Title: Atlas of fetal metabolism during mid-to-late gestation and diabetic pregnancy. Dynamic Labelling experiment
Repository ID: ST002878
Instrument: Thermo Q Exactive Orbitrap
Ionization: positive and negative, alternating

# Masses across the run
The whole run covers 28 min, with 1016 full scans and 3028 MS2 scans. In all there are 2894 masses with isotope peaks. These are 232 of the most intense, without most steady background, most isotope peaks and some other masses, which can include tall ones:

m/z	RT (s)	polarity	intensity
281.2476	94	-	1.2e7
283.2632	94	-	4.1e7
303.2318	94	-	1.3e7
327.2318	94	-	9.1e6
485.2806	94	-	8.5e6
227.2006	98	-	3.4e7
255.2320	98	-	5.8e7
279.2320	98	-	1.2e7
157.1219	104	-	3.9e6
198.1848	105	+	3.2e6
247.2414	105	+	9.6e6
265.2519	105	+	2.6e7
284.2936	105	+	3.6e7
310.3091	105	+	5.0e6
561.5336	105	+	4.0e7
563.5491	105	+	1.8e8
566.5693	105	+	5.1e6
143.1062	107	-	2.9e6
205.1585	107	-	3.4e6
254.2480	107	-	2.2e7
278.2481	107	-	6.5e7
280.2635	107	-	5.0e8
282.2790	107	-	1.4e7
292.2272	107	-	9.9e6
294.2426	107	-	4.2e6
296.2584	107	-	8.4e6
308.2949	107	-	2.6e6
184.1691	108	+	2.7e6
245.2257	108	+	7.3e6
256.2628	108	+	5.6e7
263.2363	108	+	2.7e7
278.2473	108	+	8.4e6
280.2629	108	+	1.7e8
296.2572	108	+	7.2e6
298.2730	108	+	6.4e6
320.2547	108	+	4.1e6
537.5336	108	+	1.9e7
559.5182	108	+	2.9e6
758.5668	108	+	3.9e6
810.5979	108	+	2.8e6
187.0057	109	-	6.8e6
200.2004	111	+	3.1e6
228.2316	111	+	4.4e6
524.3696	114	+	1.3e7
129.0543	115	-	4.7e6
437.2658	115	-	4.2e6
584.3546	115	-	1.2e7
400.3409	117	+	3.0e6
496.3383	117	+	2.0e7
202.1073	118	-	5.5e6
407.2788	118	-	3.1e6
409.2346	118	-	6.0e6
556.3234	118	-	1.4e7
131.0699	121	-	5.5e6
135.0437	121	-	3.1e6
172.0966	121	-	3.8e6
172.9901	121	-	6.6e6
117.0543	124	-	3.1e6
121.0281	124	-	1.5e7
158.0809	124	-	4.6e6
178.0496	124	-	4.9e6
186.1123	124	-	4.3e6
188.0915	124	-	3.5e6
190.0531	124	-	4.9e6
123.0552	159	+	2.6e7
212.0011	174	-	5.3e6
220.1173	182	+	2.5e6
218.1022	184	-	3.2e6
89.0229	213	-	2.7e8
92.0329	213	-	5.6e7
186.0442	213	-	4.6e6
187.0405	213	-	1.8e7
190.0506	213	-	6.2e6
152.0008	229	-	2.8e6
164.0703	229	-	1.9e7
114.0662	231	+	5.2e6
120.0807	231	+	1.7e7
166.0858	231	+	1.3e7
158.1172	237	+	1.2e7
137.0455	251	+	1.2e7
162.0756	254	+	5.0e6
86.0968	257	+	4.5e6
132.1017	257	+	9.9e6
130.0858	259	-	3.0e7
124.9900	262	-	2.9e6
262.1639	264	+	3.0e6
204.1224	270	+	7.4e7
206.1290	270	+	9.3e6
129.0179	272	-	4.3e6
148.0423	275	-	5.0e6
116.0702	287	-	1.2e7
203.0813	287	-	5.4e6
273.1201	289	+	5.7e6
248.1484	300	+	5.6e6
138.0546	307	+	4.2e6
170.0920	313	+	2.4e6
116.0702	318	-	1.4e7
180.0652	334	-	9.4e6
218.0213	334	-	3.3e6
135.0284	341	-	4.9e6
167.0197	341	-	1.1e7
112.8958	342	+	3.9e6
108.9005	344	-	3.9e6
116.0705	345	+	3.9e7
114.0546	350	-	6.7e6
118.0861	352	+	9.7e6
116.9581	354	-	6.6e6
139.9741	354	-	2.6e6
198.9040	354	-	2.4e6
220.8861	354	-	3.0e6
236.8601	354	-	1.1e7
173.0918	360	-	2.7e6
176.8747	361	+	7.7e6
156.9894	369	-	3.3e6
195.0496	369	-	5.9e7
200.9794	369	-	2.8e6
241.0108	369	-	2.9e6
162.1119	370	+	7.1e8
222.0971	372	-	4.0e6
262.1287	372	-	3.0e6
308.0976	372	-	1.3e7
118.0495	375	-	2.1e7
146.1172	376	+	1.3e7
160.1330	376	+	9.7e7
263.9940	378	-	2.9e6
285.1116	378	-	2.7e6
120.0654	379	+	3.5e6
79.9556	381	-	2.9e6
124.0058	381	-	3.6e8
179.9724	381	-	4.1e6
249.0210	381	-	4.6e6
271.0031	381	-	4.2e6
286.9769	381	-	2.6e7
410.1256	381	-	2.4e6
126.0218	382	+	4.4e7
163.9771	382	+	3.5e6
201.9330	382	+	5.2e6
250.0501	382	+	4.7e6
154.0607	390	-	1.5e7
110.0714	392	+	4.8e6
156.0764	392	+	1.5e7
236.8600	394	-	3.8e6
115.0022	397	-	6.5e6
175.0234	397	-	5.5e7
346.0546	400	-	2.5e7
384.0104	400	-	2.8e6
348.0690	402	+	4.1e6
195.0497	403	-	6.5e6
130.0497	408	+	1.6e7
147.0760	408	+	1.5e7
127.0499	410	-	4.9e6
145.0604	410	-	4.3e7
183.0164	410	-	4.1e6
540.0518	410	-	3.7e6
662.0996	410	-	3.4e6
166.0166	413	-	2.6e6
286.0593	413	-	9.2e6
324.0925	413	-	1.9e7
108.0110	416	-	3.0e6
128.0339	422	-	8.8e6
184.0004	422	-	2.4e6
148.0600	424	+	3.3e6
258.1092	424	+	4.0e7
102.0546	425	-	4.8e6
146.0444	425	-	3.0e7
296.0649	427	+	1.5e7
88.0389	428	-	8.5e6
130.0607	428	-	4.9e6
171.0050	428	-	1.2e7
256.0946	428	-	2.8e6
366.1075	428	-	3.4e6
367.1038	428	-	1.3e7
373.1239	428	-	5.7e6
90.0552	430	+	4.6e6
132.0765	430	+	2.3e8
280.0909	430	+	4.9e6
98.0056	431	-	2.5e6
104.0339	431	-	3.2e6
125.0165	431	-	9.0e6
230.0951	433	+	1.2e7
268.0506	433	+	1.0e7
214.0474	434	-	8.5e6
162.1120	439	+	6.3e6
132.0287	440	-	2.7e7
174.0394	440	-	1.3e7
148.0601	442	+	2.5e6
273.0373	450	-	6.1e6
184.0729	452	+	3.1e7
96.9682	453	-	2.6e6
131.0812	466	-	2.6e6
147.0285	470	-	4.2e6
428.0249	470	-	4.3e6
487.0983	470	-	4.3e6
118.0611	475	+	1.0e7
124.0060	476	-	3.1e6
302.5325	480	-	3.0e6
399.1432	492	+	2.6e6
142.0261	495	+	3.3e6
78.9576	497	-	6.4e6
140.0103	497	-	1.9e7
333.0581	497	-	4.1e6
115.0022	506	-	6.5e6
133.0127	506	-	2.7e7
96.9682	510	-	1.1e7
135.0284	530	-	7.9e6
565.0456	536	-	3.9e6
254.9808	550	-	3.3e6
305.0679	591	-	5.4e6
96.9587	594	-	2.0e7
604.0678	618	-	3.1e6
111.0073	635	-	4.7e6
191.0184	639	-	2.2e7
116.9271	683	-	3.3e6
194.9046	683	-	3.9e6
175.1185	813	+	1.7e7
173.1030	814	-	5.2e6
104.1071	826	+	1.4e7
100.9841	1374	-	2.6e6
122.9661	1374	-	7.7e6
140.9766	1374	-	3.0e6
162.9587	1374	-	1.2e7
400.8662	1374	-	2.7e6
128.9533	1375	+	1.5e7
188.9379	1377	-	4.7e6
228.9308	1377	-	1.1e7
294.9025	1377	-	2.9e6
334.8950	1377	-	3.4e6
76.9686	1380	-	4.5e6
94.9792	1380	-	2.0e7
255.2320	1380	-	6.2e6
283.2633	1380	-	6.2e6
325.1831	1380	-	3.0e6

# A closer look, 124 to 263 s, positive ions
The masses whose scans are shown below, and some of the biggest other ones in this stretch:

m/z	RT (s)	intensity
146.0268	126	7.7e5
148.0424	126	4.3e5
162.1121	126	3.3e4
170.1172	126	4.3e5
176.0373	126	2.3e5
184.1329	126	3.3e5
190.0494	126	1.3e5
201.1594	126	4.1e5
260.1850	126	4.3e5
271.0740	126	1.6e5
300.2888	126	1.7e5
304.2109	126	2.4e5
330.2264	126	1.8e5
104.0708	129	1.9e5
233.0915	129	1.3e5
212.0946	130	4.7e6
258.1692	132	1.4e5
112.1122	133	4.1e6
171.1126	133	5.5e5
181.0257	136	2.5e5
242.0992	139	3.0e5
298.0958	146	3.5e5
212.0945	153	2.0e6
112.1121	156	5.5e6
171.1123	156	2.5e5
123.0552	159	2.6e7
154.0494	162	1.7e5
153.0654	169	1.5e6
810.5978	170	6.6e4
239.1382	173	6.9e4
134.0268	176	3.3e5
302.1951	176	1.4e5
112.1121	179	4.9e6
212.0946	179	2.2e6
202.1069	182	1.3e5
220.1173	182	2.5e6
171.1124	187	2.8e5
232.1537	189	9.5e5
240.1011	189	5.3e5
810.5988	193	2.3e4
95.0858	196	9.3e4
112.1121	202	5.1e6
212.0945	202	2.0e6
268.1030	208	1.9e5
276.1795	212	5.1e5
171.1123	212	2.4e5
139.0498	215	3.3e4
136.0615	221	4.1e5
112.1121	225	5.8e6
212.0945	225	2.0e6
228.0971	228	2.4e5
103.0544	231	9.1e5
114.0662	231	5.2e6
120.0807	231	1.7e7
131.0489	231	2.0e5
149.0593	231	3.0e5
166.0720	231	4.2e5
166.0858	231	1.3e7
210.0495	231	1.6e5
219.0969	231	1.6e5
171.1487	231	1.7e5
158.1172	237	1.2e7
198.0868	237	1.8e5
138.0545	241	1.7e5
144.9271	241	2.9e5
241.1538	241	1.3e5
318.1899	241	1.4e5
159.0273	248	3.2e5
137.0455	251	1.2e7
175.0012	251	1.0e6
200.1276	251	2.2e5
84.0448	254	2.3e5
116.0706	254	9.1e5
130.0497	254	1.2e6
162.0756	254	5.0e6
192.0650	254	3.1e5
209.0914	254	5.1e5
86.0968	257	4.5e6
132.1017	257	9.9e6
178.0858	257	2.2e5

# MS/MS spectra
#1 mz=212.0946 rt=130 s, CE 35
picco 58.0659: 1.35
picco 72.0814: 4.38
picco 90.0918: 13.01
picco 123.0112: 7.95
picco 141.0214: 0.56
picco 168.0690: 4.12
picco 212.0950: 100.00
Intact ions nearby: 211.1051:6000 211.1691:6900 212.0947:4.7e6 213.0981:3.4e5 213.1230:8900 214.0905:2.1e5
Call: Composition C7H18NO4S+; not identified further.
Fragment ions:
  58.0659 = C3H8N+
  72.0814 = C4H10N+
  90.0918 = C4H12NO+
  123.0112 = C3H7O3S+ (C4H11NO lost)
  141.0214 = C3H9O4S+ (C4H9N lost)
  168.0690 = C5H14NO3S+ (C2H4O lost)
  212.0950 = C7H18NO4S+ (precursor)

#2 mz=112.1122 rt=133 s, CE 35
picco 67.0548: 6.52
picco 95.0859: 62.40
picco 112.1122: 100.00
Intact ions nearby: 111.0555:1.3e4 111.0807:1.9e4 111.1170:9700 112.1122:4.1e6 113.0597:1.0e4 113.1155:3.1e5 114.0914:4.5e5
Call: Composition C7H14N+; not identified further.
Fragment ions:
  67.0548 = C5H7+ (C2H7N lost)
  95.0859 = C7H11+ (NH3 lost)
  112.1122 = C7H14N+ (precursor)

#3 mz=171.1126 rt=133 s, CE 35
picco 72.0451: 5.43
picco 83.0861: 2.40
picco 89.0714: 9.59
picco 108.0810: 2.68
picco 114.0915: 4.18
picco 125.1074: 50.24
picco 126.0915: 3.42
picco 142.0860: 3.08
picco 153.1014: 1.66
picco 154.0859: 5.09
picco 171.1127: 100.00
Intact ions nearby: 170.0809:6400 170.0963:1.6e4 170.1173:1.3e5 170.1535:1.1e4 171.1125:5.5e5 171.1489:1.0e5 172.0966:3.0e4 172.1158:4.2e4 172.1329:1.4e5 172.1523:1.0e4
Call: Composition C8H15N2O2+; not identified further.
Fragment ions:
  72.0451 = C3H6NO+ (C5H9NO lost)
  83.0861 = C6H11+ (C2H4N2O2 lost)
  89.0714 = C3H9N2O+ (C5H6O lost)
  108.0810 = C7H10N+ (CH5NO2 lost)
  114.0915 = C6H12NO+ (C2H3NO lost)
  125.1074 = C7H13N2+ (CH2O2 lost)
  126.0915 = C7H12NO+ (CH3NO lost)
  142.0860 = C7H12NO2+ (CH3N lost)
  154.0859 = C8H12NO2+ (NH3 lost)
  171.1127 = C8H15N2O2+ (precursor)

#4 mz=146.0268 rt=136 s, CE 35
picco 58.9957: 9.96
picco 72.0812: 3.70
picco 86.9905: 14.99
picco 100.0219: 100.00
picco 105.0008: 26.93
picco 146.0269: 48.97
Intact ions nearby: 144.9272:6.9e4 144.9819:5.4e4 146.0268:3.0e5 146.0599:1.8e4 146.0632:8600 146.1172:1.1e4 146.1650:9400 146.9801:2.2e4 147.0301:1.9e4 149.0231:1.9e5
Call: Composition C5H8NO2S+; not identified further. Likely class: Carboxylic acids and derivatives.
Fragment ions:
  58.9957 = C2H3S+ (C3H5NO2 lost)
  86.9905 = C3H3OS+ (C2H5NO lost)
  100.0219 = C4H6NS+ (CH2O2 lost)
  105.0008 = C3H5O2S+ (C2H3N lost)
  146.0269 = C5H8NO2S+ (precursor)

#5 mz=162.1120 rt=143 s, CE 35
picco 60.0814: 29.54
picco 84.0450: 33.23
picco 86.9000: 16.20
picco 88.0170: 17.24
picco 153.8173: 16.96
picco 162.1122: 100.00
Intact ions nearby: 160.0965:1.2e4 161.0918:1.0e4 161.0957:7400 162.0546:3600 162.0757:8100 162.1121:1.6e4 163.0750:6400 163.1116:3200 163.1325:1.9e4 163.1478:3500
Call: Composition C7H16NO3+; not identified further.
Fragment ions:
  60.0814 = C3H10N+
  84.0450 = C4H6NO+
  162.1122 = C7H16NO3+ (precursor)

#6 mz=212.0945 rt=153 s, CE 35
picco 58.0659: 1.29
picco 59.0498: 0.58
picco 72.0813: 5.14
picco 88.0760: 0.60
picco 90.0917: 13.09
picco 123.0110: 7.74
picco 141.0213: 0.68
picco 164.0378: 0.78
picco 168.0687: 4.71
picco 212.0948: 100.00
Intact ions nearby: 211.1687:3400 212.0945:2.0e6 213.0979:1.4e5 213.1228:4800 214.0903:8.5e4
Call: Composition C7H18NO4S+; not identified further. Likely class: Organic sulfonic acids and derivatives.
Fragment ions:
  58.0659 = C3H8N+
  59.0498 = C3H7O+
  72.0813 = C4H10N+
  88.0760 = C4H10NO+
  90.0917 = C4H12NO+
  123.0110 = C3H7O3S+ (C4H11NO lost)
  141.0213 = C3H9O4S+ (C4H9N lost)
  164.0378 = C5H10NO3S+
  168.0687 = C5H14NO3S+ (C2H4O lost)
  212.0948 = C7H18NO4S+ (precursor)

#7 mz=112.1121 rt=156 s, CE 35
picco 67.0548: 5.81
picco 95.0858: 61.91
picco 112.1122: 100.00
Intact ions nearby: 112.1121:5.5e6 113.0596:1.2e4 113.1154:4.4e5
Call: Composition C7H14N+; not identified further.
Fragment ions:
  67.0548 = C5H7+ (C2H7N lost)
  95.0858 = C7H11+ (NH3 lost)
  112.1122 = C7H14N+ (precursor)

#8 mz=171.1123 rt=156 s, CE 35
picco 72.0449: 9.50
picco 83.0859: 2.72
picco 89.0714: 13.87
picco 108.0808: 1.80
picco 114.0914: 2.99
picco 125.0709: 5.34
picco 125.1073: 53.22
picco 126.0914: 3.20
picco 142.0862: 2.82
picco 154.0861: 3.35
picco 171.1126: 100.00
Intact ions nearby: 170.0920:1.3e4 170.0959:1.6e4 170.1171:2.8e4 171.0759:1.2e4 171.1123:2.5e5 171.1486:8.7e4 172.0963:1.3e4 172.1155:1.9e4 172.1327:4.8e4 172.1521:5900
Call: Composition C8H15N2O2+; not identified further.
Fragment ions:
  72.0449 = C3H6NO+ (C5H9NO lost)
  83.0859 = C6H11+ (C2H4N2O2 lost)
  89.0714 = C3H9N2O+ (C5H6O lost)
  114.0914 = C6H12NO+ (C2H3NO lost)
  125.0709 = C6H9N2O+ (C2H6O lost)
  125.1073 = C7H13N2+ (CH2O2 lost)
  126.0914 = C7H12NO+ (CH3NO lost)
  142.0862 = C7H12NO2+ (CH3N lost)
  154.0861 = C8H12NO2+ (NH3 lost)
  171.1126 = C8H15N2O2+ (precursor)

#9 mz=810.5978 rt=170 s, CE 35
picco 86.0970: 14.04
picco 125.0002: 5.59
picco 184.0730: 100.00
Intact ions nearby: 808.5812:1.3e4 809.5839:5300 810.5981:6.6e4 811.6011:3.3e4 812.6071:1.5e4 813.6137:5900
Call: PC 38:4, C46H84NO8P, [M+H]+; phosphatidylcholine by its class-specific fragments. Only the total of carbons and double bonds is known.
Fragment ions:
  86.0970 = C5H12N+
  125.0002 = C2H6O4P+
  184.0730 = C5H15NO4P+

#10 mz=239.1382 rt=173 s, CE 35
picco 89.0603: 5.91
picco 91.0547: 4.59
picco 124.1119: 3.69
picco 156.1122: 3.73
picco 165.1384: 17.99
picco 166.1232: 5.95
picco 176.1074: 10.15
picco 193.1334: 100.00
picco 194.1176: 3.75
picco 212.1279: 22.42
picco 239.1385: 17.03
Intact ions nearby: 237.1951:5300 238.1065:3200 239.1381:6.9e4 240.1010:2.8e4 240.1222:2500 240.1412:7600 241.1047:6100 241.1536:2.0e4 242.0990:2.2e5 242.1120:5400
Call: Composition C12H19N2O3+; not identified further.
Possible structures for C12H18N2O3 [M+H]+ (probability):
  O=C(O)C1C2CNCC(C2)C2CCCC(=O)N21, p=0.04
  2-amino-6-(2-formyl-5-methylpyrrol-1-yl)hexanoic acid, Cc1ccc(C=O)n1CCCCC(N)C(=O)O (in silico), p=0.04
  O=C(O)C1CC2(CN1)CC1(CCCC1)NC2=O, p=0.03
  not listed, p=0.89
Fragment ions:
  91.0547 = C7H7+
  165.1384 = C10H17N2+ (C2H2O3 lost)
  166.1232 = C10H16NO+ (C2H3NO2 lost)
  176.1074 = C11H14NO+ (CH5NO2 lost)
  193.1334 = C11H17N2O+ (CH2O2 lost)
  212.1279 = C11H18NO3+ (HCN lost)
  239.1385 = C12H19N2O3+ (precursor)

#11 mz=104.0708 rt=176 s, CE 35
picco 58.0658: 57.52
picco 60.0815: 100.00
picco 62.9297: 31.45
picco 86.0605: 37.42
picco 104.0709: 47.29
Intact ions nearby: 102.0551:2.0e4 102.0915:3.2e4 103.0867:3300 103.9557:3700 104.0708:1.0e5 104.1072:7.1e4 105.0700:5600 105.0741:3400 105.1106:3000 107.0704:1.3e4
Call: Composition C4H10NO2+; not identified further.
Possible structures (probability):
  4-(aminomethyl)oxetan-2-ol, NCC1CC(O)O1 as [M+H]+, p=0.22
  gamma-Butyrolactone, O=C1CCCO1 as [M+NH4]+, p=0.07
  not listed, p=0.71
Fragment ions:
  58.0658 = C3H8N+ (CH2O2 lost)
  60.0815 = C3H10N+ (CO2 lost)
  86.0605 = C4H8NO+ (H2O lost)
  104.0709 = C4H10NO2+ (precursor)

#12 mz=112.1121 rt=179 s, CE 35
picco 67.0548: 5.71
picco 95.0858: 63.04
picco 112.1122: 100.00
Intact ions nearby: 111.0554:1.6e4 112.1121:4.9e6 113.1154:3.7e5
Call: Composition C7H14N+; not identified further.
Fragment ions:
  67.0548 = C5H7+ (C2H7N lost)
  95.0858 = C7H11+ (NH3 lost)
  112.1122 = C7H14N+ (precursor)

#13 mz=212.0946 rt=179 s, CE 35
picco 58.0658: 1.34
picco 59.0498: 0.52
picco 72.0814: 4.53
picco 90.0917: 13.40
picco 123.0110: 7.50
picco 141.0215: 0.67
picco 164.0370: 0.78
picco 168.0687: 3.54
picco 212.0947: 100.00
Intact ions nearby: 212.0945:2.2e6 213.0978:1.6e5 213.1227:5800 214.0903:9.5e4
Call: Composition C7H18NO4S+; not identified further.
Fragment ions:
  58.0658 = C3H8N+
  72.0814 = C4H10N+
  90.0917 = C4H12NO+
  123.0110 = C3H7O3S+ (C4H11NO lost)
  141.0215 = C3H9O4S+ (C4H9N lost)
  164.0370 = C5H10NO3S+
  168.0687 = C5H14NO3S+ (C2H4O lost)
  212.0947 = C7H18NO4S+ (precursor)

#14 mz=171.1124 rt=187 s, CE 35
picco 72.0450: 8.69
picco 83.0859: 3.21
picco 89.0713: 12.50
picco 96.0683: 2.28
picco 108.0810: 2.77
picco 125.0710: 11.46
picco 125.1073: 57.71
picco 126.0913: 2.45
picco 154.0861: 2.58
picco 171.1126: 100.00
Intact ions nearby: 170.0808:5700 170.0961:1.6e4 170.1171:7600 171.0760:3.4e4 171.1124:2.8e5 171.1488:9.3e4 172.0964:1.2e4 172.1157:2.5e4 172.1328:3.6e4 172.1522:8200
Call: Composition C8H15N2O2+; not identified further.
Fragment ions:
  72.0450 = C3H6NO+ (C5H9NO lost)
  83.0859 = C6H11+ (C2H4N2O2 lost)
  89.0713 = C3H9N2O+ (C5H6O lost)
  108.0810 = C7H10N+ (CH5NO2 lost)
  125.0710 = C6H9N2O+ (C2H6O lost)
  125.1073 = C7H13N2+ (CH2O2 lost)
  126.0913 = C7H12NO+ (CH3NO lost)
  154.0861 = C8H12NO2+ (NH3 lost)
  171.1126 = C8H15N2O2+ (precursor)

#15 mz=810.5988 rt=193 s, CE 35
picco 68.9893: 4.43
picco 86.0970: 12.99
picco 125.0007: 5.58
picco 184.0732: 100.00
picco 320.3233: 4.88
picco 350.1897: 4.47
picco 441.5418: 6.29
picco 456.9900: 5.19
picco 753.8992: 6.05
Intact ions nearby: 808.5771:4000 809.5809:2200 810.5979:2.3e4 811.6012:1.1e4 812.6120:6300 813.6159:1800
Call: [M+H]+ of PC 38:4, C46H84NO8P (rule-based lipid annotation). Sum composition; the individual chains are not resolved.
Fragment ions:
  86.0970 = C5H12N+
  125.0007 = C2H6O4P+
  184.0732 = C5H15NO4P+

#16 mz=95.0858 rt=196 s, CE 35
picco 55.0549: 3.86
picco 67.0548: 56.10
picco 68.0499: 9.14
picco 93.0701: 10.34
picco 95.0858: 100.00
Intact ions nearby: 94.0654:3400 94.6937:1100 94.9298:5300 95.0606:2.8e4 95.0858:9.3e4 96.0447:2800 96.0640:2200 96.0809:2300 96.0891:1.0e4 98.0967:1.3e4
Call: Composition C7H11+; not identified further.
Fragment ions:
  55.0549 = C4H7+ (C3H4 lost)
  67.0548 = C5H7+ (C2H4 lost)
  95.0858 = C7H11+ (precursor)

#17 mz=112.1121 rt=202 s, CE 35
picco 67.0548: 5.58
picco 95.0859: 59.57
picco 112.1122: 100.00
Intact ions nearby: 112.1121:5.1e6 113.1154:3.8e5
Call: Composition C7H14N+; not identified further.
Fragment ions:
  67.0548 = C5H7+ (C2H7N lost)
  95.0859 = C7H11+ (NH3 lost)
  112.1122 = C7H14N+ (precursor)

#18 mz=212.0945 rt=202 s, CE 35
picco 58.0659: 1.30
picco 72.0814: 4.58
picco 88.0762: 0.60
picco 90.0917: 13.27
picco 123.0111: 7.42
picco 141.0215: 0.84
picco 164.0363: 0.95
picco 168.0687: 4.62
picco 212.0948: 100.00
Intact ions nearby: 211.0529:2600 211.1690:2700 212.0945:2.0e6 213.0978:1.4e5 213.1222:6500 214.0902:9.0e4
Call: Composition C7H18NO4S+; not identified further.
Fragment ions:
  58.0659 = C3H8N+
  72.0814 = C4H10N+
  88.0762 = C4H10NO+
  90.0917 = C4H12NO+
  123.0111 = C3H7O3S+ (C4H11NO lost)
  141.0215 = C3H9O4S+ (C4H9N lost)
  168.0687 = C5H14NO3S+ (C2H4O lost)
  212.0948 = C7H18NO4S+ (precursor)

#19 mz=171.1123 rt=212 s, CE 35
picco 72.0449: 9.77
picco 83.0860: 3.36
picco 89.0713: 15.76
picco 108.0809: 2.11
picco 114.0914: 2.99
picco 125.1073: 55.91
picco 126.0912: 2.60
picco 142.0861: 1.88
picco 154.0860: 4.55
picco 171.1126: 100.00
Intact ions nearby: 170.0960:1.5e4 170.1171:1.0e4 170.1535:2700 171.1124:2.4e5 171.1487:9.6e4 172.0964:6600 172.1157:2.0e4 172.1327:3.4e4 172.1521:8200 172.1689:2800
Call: Composition C8H15N2O2+; not identified further.
Fragment ions:
  72.0449 = C3H6NO+ (C5H9NO lost)
  83.0860 = C6H11+ (C2H4N2O2 lost)
  89.0713 = C3H9N2O+ (C5H6O lost)
  114.0914 = C6H12NO+ (C2H3NO lost)
  125.1073 = C7H13N2+ (CH2O2 lost)
  126.0912 = C7H12NO+ (CH3NO lost)
  154.0860 = C8H12NO2+ (NH3 lost)
  171.1126 = C8H15N2O2+ (precursor)

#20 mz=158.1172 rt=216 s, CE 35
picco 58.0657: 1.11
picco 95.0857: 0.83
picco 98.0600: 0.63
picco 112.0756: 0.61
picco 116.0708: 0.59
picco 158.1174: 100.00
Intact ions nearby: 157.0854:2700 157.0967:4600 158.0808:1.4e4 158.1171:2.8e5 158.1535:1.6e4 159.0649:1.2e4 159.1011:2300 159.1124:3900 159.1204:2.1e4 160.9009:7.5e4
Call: Composition C8H16NO2+; not identified further.
Fragment ions:
  58.0657 = C3H8N+
  95.0857 = C7H11+ (CH5NO2 lost)
  98.0600 = C5H8NO+ (C3H8O lost)
  112.0756 = C6H10NO+ (C2H6O lost)
  116.0708 = C5H10NO2+ (C3H6 lost)
  158.1174 = C8H16NO2+ (precursor)

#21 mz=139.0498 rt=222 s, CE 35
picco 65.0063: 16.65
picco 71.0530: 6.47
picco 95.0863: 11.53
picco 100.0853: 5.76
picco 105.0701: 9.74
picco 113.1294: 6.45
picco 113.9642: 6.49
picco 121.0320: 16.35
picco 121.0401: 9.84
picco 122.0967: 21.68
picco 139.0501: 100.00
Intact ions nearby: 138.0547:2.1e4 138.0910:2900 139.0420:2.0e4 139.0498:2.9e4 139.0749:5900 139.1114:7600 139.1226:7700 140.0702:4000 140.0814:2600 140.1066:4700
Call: Tentative composition C6H7N2O2+. The spectrum may be mixed.

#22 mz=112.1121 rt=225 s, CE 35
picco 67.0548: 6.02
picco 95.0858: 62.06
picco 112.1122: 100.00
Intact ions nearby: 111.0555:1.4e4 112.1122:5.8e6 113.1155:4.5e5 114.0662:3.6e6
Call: Composition C7H14N+; not identified further.
Fragment ions:
  67.0548 = C5H7+ (C2H7N lost)
  95.0858 = C7H11+ (NH3 lost)
  112.1122 = C7H14N+ (precursor)

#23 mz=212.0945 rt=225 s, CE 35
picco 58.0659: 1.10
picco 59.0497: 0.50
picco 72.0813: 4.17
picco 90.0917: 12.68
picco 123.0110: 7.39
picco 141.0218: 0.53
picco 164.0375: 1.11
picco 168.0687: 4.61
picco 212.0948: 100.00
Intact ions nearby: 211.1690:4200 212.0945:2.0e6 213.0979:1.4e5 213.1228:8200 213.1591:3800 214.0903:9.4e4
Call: Composition C7H18NO4S+; not identified further.
Fragment ions:
  58.0659 = C3H8N+
  72.0813 = C4H10N+
  90.0917 = C4H12NO+
  123.0110 = C3H7O3S+ (C4H11NO lost)
  141.0218 = C3H9O4S+ (C4H9N lost)
  164.0375 = C5H10NO3S+
  168.0687 = C5H14NO3S+ (C2H4O lost)
  212.0948 = C7H18NO4S+ (precursor)

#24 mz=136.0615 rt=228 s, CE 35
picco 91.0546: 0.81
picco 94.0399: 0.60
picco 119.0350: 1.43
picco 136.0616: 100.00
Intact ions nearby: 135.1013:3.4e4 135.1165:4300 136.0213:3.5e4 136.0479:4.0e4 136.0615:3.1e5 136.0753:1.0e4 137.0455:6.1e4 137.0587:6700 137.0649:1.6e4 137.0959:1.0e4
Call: Composition C5H6N5+; not identified further. Likely class: Imidazopyrimidines.
Fragment ions:
  94.0399 = C4H4N3+ (CH2N2 lost)
  119.0350 = C5H3N4+ (NH3 lost)
  136.0616 = C5H6N5+ (precursor)

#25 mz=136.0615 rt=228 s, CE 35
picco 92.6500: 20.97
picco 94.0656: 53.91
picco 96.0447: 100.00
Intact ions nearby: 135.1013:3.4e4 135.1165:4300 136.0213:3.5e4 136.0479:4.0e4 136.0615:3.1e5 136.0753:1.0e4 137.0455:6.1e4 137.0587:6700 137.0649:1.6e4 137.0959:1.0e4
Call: Tentative composition C5H6N5+. This scan alone may not settle the call. Much of the strong signal is not assigned to this ion.

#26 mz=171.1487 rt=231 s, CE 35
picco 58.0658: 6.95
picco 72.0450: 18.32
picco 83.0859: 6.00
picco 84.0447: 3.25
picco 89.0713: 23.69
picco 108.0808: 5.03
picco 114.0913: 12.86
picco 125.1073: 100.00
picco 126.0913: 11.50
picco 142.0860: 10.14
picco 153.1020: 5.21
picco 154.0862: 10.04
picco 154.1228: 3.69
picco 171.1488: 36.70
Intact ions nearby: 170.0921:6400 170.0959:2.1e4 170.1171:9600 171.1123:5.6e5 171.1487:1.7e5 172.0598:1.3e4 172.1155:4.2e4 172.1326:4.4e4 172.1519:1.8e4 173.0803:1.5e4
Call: Ion C9H19N2O+, likely [M+H]+ of C9H18N2O; structure open. The spectrum may be mixed.
Fragment ions:
  58.0658 = C3H8N+
  72.0450 = C3H6NO+ (C6H13N lost)
  83.0859 = C6H11+ (C3H8N2O lost)
  89.0713 = C3H9N2O+ (C6H10 lost)
  108.0808 = C7H10N+
  114.0913 = C6H12NO+ (C3H7N lost)
  125.1073 = C7H13N2+ (C2H6O lost)
  126.0913 = C7H12NO+ (C2H7N lost)
  171.1488 = C9H19N2O+ (precursor)

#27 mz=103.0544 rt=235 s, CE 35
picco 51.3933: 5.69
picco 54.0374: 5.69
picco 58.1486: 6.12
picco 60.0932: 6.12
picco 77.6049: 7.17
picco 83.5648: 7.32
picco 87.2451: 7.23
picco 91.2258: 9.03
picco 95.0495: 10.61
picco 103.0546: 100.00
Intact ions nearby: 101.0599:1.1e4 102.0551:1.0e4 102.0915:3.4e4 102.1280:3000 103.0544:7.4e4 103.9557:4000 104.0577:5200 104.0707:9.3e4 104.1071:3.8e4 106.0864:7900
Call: Composition C8H7+; not identified further. This scan alone may not settle the call.

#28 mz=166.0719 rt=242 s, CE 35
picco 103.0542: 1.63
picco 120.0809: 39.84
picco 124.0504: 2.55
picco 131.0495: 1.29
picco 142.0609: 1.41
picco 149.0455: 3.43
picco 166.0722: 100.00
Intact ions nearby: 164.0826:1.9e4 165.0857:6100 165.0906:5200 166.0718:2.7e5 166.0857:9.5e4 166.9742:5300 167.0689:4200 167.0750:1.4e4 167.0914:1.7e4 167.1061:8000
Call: Tentative composition C6H8N5O+.

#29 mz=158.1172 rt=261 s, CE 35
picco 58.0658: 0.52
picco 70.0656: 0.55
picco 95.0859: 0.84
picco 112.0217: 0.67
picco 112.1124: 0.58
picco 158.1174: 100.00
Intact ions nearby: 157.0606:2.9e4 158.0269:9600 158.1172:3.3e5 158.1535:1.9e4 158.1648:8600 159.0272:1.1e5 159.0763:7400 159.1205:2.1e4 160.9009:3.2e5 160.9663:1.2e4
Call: Ion C8H16NO2+, likely [M+H]+ of C8H15NO2; structure open.
Possible structures for C8H15NO2 [M+H]+ (probability):
  2-amino-3-cyclopropyl-3-methylbutanoic acid, CC(C)(C1CC1)C(N)C(=O)O, p=0.06
  2-aminooct-7-enoic acid, C=CCCCCC(N)C(=O)O, p=0.05
  CC1CC1C(C)C(N)C(=O)O (in silico), p=0.05
  not listed, p=0.84
Fragment ions:
  58.0658 = C3H8N+
  70.0656 = C4H8N+ (C4H8O2 lost)
  95.0859 = C7H11+ (CH5NO2 lost)
  112.1124 = C7H14N+ (CH2O2 lost)
  158.1174 = C8H16NO2+ (precursor)

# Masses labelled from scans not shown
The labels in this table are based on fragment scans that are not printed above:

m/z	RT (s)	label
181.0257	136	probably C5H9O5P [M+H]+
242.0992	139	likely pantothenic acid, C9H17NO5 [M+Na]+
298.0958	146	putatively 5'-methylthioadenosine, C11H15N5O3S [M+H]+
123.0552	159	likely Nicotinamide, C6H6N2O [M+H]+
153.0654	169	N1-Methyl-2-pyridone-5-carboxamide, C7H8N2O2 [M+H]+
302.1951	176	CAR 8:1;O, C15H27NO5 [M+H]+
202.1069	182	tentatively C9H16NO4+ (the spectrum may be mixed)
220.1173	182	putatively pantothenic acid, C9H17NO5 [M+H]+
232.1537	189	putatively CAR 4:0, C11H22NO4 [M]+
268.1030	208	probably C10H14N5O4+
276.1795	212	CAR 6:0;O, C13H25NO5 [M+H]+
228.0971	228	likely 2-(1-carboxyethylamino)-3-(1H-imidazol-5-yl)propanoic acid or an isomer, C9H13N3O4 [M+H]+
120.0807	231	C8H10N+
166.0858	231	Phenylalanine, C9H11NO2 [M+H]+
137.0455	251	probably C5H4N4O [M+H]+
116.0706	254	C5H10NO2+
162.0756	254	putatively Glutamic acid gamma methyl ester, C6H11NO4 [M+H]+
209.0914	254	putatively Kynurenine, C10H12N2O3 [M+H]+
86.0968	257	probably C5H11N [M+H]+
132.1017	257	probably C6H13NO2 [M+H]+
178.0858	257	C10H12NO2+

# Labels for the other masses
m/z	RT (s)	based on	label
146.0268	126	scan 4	C5H8NO2S+
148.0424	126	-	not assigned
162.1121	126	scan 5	C7H16NO3+
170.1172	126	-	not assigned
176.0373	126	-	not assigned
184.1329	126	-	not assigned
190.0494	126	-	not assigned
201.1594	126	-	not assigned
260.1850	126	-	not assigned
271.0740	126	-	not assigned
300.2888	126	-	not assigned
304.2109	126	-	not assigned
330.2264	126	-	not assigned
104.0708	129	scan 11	C4H10NO2+
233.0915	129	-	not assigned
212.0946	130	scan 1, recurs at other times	C7H18NO4S+ (perhaps background, or a peak's tail)
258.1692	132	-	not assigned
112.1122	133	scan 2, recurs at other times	C7H14N+ (perhaps background, or a peak's tail)
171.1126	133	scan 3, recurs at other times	C8H15N2O2+ (perhaps background, or a peak's tail)
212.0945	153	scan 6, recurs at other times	C7H18NO4S+ (perhaps background, or a peak's tail)
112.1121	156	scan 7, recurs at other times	C7H14N+ (perhaps background, or a peak's tail)
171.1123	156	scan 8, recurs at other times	C8H15N2O2+ (perhaps background, or a peak's tail)
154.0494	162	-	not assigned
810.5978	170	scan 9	PC 38:4, C46H84NO8P [M+H]+
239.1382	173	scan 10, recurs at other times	C12H19N2O3+ (perhaps background, or a peak's tail)
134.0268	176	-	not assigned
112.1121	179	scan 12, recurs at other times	C7H14N+ (perhaps background, or a peak's tail)
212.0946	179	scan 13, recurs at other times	C7H18NO4S+ (perhaps background, or a peak's tail)
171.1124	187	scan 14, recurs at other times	C8H15N2O2+ (perhaps background, or a peak's tail)
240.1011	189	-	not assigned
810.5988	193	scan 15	PC 38:4, C46H84NO8P [M+H]+
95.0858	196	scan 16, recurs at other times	C7H11+ (perhaps background, or a peak's tail)
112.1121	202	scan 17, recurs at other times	C7H14N+ (perhaps background, or a peak's tail)
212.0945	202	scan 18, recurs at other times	C7H18NO4S+ (perhaps background, or a peak's tail)
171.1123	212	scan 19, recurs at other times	C8H15N2O2+ (perhaps background, or a peak's tail)
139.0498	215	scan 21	tentatively C6H7N2O2+ (the spectrum may be mixed)
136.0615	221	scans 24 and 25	C5H6N5+
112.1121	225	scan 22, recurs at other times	C7H14N+ (perhaps background, or a peak's tail)
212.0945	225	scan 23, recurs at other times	C7H18NO4S+ (perhaps background, or a peak's tail)
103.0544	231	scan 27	probably C8H7+
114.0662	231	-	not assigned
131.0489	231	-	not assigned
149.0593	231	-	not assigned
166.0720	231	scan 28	tentatively C6H8N5O+
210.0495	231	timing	probably [M+2Na-H]+ of the molecule that gives 166.0858 (Phenylalanine)
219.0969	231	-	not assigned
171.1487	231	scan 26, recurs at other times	probably C9H18N2O [M+H]+ (the spectrum may be mixed) (perhaps background, or a peak's tail)
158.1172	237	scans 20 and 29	probably C8H15NO2 [M+H]+
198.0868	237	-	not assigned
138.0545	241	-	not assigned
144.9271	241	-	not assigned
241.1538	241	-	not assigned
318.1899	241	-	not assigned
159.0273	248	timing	probably [M+Na]+ of the molecule that gives 137.0455 (C5H4N4O)
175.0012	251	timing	probably [M+K]+ of the molecule that gives 137.0455 (C5H4N4O)
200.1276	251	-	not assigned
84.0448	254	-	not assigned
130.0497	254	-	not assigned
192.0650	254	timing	probably [M+H-NH3]+ of the molecule that gives 209.0914 (putatively Kynurenine)

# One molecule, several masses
- At 231 s, 2 masses probably come from one molecule, Phenylalanine (C9H11NO2): 166.0858 [M+H]+ and 210.0495 [M+2Na-H]+.
- At 251 s, 3 masses probably come from one molecule, C5H4N4O: 137.0455 [M+H]+, 159.0273 [M+Na]+ and 175.0012 [M+K]+.
- At 254 s, 2 masses probably come from one molecule, putatively Kynurenine (C10H12N2O3): 209.0914 [M+H]+ and 192.0650 [M+H-NH3]+.